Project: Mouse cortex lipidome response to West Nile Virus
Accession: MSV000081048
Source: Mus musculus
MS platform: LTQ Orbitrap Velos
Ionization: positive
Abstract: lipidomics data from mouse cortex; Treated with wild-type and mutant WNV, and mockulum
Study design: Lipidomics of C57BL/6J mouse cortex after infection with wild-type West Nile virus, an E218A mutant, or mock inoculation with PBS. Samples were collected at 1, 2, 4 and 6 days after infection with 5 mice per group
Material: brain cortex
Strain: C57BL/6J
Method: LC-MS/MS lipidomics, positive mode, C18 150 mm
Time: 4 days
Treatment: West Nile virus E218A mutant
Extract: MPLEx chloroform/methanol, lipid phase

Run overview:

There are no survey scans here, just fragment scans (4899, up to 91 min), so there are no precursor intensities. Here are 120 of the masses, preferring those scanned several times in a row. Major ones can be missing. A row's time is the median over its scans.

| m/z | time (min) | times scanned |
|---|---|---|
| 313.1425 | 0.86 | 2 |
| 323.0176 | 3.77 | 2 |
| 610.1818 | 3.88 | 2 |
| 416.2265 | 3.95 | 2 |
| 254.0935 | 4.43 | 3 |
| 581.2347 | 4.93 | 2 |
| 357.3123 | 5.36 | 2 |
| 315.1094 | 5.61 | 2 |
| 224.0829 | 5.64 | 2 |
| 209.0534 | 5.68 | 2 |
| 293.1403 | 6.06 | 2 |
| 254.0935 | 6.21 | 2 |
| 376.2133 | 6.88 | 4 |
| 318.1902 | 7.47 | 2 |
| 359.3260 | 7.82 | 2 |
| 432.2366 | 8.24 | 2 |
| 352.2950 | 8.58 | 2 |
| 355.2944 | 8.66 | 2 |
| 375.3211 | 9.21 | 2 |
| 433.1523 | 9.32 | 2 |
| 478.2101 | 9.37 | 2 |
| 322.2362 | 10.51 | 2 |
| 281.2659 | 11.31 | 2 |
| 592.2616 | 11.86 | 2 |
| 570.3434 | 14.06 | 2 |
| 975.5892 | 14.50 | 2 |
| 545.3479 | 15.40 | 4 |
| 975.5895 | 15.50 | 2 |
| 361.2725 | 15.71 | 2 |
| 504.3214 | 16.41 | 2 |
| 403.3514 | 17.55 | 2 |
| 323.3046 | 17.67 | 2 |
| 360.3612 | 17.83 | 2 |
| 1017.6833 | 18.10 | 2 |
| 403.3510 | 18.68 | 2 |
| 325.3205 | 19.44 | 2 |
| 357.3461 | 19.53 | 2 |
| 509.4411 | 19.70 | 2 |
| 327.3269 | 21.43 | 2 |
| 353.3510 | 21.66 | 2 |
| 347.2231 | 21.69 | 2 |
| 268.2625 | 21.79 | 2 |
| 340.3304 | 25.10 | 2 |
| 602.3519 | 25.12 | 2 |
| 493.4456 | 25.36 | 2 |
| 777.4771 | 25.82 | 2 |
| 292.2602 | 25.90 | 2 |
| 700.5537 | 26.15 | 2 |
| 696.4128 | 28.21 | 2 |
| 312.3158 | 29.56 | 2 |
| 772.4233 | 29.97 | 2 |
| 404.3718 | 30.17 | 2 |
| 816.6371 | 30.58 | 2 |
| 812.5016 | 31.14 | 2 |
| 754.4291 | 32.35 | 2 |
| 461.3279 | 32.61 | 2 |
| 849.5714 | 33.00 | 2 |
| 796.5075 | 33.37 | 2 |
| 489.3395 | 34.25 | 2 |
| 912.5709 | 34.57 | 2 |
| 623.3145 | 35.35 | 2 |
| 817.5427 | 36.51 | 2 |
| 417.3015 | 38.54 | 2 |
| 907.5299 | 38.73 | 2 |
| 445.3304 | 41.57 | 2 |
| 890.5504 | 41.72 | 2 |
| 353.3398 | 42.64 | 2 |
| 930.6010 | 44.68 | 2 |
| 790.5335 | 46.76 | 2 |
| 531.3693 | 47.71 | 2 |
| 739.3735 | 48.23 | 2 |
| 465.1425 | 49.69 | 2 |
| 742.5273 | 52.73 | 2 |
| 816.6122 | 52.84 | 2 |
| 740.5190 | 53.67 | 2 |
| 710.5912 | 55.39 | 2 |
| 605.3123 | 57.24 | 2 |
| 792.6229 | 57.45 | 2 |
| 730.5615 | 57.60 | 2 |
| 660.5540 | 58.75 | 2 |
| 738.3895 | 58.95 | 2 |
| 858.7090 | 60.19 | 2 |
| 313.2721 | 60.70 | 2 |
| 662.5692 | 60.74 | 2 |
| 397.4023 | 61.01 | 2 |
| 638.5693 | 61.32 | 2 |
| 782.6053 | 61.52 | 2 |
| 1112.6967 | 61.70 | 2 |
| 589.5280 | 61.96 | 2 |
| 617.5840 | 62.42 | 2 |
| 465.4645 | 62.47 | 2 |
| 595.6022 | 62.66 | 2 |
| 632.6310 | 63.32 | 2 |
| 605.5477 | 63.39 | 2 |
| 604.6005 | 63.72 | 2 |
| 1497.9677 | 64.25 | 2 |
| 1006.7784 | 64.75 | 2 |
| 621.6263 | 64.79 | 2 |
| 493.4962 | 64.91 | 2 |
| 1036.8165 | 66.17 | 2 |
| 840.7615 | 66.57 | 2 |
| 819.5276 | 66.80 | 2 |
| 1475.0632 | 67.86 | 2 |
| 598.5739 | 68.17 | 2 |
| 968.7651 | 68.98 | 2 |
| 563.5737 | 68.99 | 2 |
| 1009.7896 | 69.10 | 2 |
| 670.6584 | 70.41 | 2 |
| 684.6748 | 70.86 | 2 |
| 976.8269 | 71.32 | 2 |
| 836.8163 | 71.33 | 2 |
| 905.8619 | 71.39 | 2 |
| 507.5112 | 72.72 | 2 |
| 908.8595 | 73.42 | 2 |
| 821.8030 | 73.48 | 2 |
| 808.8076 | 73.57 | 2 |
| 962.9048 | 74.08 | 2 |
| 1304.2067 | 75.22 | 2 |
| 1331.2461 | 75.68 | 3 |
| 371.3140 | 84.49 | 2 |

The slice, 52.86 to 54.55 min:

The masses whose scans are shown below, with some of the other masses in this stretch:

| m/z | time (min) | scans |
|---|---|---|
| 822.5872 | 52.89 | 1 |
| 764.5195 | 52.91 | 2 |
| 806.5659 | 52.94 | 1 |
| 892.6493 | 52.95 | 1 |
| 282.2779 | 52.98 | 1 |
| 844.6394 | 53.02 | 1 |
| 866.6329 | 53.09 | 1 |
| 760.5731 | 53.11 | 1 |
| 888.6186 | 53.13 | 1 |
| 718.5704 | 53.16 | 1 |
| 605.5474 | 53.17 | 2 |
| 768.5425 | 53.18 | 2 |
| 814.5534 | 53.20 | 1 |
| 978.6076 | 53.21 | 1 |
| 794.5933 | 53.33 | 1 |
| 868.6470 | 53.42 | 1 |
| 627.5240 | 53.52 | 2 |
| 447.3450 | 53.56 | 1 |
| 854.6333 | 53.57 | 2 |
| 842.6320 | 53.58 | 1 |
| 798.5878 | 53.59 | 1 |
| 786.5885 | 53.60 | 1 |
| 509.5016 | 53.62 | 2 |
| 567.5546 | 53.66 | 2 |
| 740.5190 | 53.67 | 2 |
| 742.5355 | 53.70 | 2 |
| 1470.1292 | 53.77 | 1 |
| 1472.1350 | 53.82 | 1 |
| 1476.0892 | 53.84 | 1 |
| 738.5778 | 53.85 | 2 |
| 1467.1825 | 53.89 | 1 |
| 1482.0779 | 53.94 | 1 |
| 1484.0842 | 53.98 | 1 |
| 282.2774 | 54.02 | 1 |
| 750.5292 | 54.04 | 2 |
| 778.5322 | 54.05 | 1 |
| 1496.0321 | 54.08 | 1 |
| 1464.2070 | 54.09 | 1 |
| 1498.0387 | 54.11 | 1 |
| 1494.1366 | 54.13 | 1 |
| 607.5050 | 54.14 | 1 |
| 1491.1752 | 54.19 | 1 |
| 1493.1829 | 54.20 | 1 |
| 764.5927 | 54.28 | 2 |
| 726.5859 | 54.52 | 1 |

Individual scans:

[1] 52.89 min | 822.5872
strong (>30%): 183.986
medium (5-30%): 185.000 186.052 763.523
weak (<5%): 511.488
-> Best ion formula, uncertain: C47H83NO8P+. The selected precursor is its M+2 isotope peak.

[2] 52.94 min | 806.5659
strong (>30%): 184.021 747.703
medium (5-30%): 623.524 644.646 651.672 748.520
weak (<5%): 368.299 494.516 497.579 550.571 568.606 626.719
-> Best ion formula, uncertain: C46H81NO8P+. Much of the strong signal is not assigned to this ion.

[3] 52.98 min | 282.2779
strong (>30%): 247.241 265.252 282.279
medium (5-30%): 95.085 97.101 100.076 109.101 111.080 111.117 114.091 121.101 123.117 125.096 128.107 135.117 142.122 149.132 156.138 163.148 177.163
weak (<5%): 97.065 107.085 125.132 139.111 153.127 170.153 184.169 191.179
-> Tentatively the lipid FA 18:1 amide (C18H35NO, [M+H]+).
Fragment ions:
- 95.085 C7H11+
- 97.065 C6H9O+
- 97.101 C7H13+
- 100.076 C5H10NO+
- 107.085 C8H11+
- 109.101 C8H13+
- 111.080 C7H11O+
- 111.117 C8H15+
- 114.091 C6H12NO+
- 121.101 C9H13+
- 123.117 C9H15+
- 125.096 C8H13O+
- 125.132 C9H17+
- 128.107 C7H14NO+
- 135.117 C10H15+
- 139.111 C9H15O+
- 142.122 C8H16NO+
- 149.132 C11H17+
- 153.127 C10H17O+
- 156.138 C9H18NO+
- 170.153 C10H20NO+
- 184.169 C11H22NO+
- 247.241 C18H31+
- 265.252 C18H33O+
- 282.279 precursor

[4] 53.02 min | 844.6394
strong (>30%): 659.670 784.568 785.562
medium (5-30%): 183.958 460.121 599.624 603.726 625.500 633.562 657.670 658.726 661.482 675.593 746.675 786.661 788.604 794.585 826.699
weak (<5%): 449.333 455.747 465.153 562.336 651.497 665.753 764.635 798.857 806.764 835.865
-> Best ion formula, uncertain: C47H91NO9P+. A better scan would help confirm this.

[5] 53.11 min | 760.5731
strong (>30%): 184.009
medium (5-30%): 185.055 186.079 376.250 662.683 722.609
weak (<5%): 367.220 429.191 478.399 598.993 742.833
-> Best ion formula, uncertain: C42H81NO8P+. The selected precursor is its M+2 isotope peak.

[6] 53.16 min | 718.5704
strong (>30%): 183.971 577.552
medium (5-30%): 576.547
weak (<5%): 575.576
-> Best ion formula, uncertain: C40H81NO7P+. A better scan would help confirm this. Much of the strong signal is not assigned to this ion.

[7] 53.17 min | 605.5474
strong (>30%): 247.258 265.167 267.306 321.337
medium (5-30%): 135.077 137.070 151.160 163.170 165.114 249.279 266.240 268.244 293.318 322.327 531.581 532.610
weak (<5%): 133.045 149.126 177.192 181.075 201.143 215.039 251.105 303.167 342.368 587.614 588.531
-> Ion formula C39H73O4+; adduct and structure open. A better scan would help confirm this.

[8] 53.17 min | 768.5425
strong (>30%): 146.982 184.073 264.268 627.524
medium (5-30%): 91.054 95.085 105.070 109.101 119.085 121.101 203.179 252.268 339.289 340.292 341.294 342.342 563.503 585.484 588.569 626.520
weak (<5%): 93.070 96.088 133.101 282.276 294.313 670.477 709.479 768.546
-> Losses from the precursor: C2H8NO4P to 627.524. By mass alone: 121.101 C9H13+, 119.085 C9H11+, 109.101 C8H13+, 105.070 C8H9+, 95.085 C7H11+, 91.054 C7H7+.

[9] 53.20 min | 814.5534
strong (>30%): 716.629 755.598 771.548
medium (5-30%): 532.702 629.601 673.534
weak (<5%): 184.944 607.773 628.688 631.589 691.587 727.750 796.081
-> Best ion formula, uncertain: C42H82NNaO10P+. Much of the strong signal is not assigned to this ion.

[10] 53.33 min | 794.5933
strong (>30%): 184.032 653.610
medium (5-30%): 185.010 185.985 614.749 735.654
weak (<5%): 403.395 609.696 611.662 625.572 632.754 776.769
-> Tentatively the lipid PC 38:4 (C46H84NO8P, [M+H-H2O]+). The selected precursor is its M+2 isotope peak.

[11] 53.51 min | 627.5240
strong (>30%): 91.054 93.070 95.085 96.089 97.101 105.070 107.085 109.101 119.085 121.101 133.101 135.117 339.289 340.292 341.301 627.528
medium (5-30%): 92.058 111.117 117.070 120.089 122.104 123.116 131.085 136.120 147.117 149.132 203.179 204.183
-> By mass alone: 149.132 C11H17+, 147.117 C11H15+, 135.117 C10H15+, 133.101 C10H13+, 131.085 C10H11+, 123.116 C9H15+, 121.101 C9H13+, 119.085 C9H11+, 117.070 C9H9+, 111.117 C8H15+, 109.101 C8H13+, 107.085 C8H11+, 105.070 C8H9+, 97.101 C7H13+, 95.085 C7H11+, 93.070 C7H9+, 91.054 C7H7+. Commonly read as 91.054 (benzyl or tropylium), though other structures fit.

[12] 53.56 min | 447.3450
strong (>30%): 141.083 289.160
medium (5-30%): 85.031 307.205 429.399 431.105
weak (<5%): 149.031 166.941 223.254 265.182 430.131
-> Best ion formula, uncertain: C28H47O4+. A better scan would help confirm this. Much of the strong signal is not assigned to this ion.

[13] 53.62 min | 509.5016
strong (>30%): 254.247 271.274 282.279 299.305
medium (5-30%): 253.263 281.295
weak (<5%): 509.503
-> [M+H]+ of C32H64N2O2; probably N-[2-(tetradecanoylamino)ethyl]hexadecanamide, CCCCCCCCCCCCCCCC(=O)NCCNC(=O)CCCCCCCCCCCCC or a near isomer. Likely class: Fatty Acyls.
Fragment ions:
- 253.263 C16H33N2+
- 254.247 C16H32NO+
- 271.274 C16H35N2O+
- 281.295 C18H37N2+
- 282.279 C18H36NO+
- 299.305 C18H39N2O+
- 509.503 precursor

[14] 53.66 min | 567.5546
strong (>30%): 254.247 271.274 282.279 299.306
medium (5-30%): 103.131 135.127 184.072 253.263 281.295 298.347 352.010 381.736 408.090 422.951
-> Ranked ion formulas (unconfirmed): C34H71N4O2+, score 0.40.

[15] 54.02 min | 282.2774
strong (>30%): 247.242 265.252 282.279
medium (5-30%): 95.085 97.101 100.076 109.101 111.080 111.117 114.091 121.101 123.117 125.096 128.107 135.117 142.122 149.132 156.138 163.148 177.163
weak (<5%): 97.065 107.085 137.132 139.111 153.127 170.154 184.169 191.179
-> Tentatively the lipid FA 18:1 amide (C18H35NO, [M+H]+).
Fragment ions:
- 95.085 C7H11+
- 97.065 C6H9O+
- 97.101 C7H13+
- 100.076 C5H10NO+
- 107.085 C8H11+
- 109.101 C8H13+
- 111.080 C7H11O+
- 111.117 C8H15+
- 114.091 C6H12NO+
- 121.101 C9H13+
- 123.117 C9H15+
- 125.096 C8H13O+
- 128.107 C7H14NO+
- 135.117 C10H15+
- 137.132 C10H17+
- 139.111 C9H15O+
- 142.122 C8H16NO+
- 149.132 C11H17+
- 153.127 C10H17O+
- 156.138 C9H18NO+
- 170.154 C10H20NO+
- 184.169 C11H22NO+
- 247.242 C18H31+
- 265.252 C18H33O+
- 282.279 precursor

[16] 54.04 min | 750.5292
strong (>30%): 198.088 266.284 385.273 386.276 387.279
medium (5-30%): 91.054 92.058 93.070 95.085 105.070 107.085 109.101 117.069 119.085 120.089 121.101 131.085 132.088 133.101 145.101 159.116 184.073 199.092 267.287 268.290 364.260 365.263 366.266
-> By mass alone: 159.116 C12H15+, 145.101 C11H13+, 133.101 C10H13+, 131.085 C10H11+, 121.101 C9H13+, 119.085 C9H11+, 117.069 C9H9+, 109.101 C8H13+, 107.085 C8H11+, 105.070 C8H9+, 95.085 C7H11+, 93.070 C7H9+, 91.054 C7H7+. Commonly read as 91.054 (benzyl or tropylium), though other structures fit.

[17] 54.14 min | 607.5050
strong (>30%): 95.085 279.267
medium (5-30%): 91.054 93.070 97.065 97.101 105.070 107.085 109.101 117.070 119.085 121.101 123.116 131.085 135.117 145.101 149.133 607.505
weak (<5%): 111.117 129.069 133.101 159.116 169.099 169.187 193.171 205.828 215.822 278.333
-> Best ion formula, uncertain: C41H67O3+.
Fragment ions:
- 91.054 C7H7+
- 93.070 C7H9+
- 95.085 C7H11+
- 97.065 C6H9O+
- 97.101 C7H13+
- 105.070 C8H9+
- 107.085 C8H11+
- 109.101 C8H13+
- 111.117 C8H15+
- 117.070 C9H9+
- 119.085 C9H11+
- 121.101 C9H13+
- 123.116 C9H15+
- 129.069 C10H9+
- 131.085 C10H11+
- 133.101 C10H13+
- 135.117 C10H15+
- 145.101 C11H13+
- 149.133 C11H17+
- 159.116 C12H15+
- 279.267 C19H35O+
- 607.505 precursor

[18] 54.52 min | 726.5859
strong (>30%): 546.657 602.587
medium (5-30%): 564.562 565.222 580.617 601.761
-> Best ion formula, uncertain: C42H80NO8+. A better scan would help confirm this.

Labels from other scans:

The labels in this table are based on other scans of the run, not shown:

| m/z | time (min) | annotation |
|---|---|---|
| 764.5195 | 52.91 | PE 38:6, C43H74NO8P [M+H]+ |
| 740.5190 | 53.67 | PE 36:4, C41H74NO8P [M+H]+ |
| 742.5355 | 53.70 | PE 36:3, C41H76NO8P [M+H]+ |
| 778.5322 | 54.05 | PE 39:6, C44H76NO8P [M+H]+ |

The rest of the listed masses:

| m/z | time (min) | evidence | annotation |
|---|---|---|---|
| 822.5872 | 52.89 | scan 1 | perhaps an isotope peak of C47H83NO8P+ |
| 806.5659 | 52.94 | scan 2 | tentatively C46H81NO8P+ (the spectrum may be mixed) |
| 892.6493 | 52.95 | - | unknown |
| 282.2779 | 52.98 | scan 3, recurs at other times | tentatively FA 18:1 amide, C18H35NO [M+H]+, usually a lab contaminant (perhaps background, or a peak's tail) |
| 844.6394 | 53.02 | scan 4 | tentatively C47H91NO9P+ |
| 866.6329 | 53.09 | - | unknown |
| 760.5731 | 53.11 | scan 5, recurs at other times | perhaps an isotope peak of C42H81NO8P+ (perhaps background, or a peak's tail) |
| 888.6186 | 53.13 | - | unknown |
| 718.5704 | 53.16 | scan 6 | tentatively C40H81NO7P+ (the spectrum may be mixed) |
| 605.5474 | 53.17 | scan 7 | probably C39H73O4+ |
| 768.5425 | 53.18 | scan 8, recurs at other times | unknown (perhaps background, or a peak's tail) |
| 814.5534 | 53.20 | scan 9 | tentatively C42H82NNaO10P+ (the spectrum may be mixed) |
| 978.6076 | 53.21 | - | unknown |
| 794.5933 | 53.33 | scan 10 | perhaps an isotope peak of C46H83NO7P+ |
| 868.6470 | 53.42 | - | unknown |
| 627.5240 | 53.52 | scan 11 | unknown |
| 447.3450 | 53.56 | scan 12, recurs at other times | tentatively C28H47O4+ (the spectrum may be mixed) (perhaps background, or a peak's tail) |
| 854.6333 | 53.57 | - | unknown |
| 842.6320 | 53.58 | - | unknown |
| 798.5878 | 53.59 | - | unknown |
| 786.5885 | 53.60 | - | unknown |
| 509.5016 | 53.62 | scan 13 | likely N-[2-(tetradecanoylamino)ethyl]hexadecanamide or an isomer, C32H64N2O2 [M+H]+, usually a lab contaminant |
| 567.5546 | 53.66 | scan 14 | unknown |
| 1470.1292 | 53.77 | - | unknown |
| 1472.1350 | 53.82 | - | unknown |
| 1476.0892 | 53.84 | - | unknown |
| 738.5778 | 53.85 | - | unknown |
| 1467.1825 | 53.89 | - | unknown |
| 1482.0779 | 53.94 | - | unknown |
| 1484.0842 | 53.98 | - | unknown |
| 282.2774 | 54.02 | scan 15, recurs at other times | tentatively FA 18:1 amide, C18H35NO [M+H]+, usually a lab contaminant (perhaps background, or a peak's tail) |
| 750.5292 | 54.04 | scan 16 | unknown |
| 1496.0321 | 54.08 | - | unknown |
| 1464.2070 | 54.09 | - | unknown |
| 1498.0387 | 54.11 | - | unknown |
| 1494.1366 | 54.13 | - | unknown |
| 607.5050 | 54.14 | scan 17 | tentatively C41H67O3+ |
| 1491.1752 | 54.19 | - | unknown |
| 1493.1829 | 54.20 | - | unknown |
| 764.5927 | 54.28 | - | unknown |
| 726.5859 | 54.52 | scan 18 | tentatively C42H80NO8+ |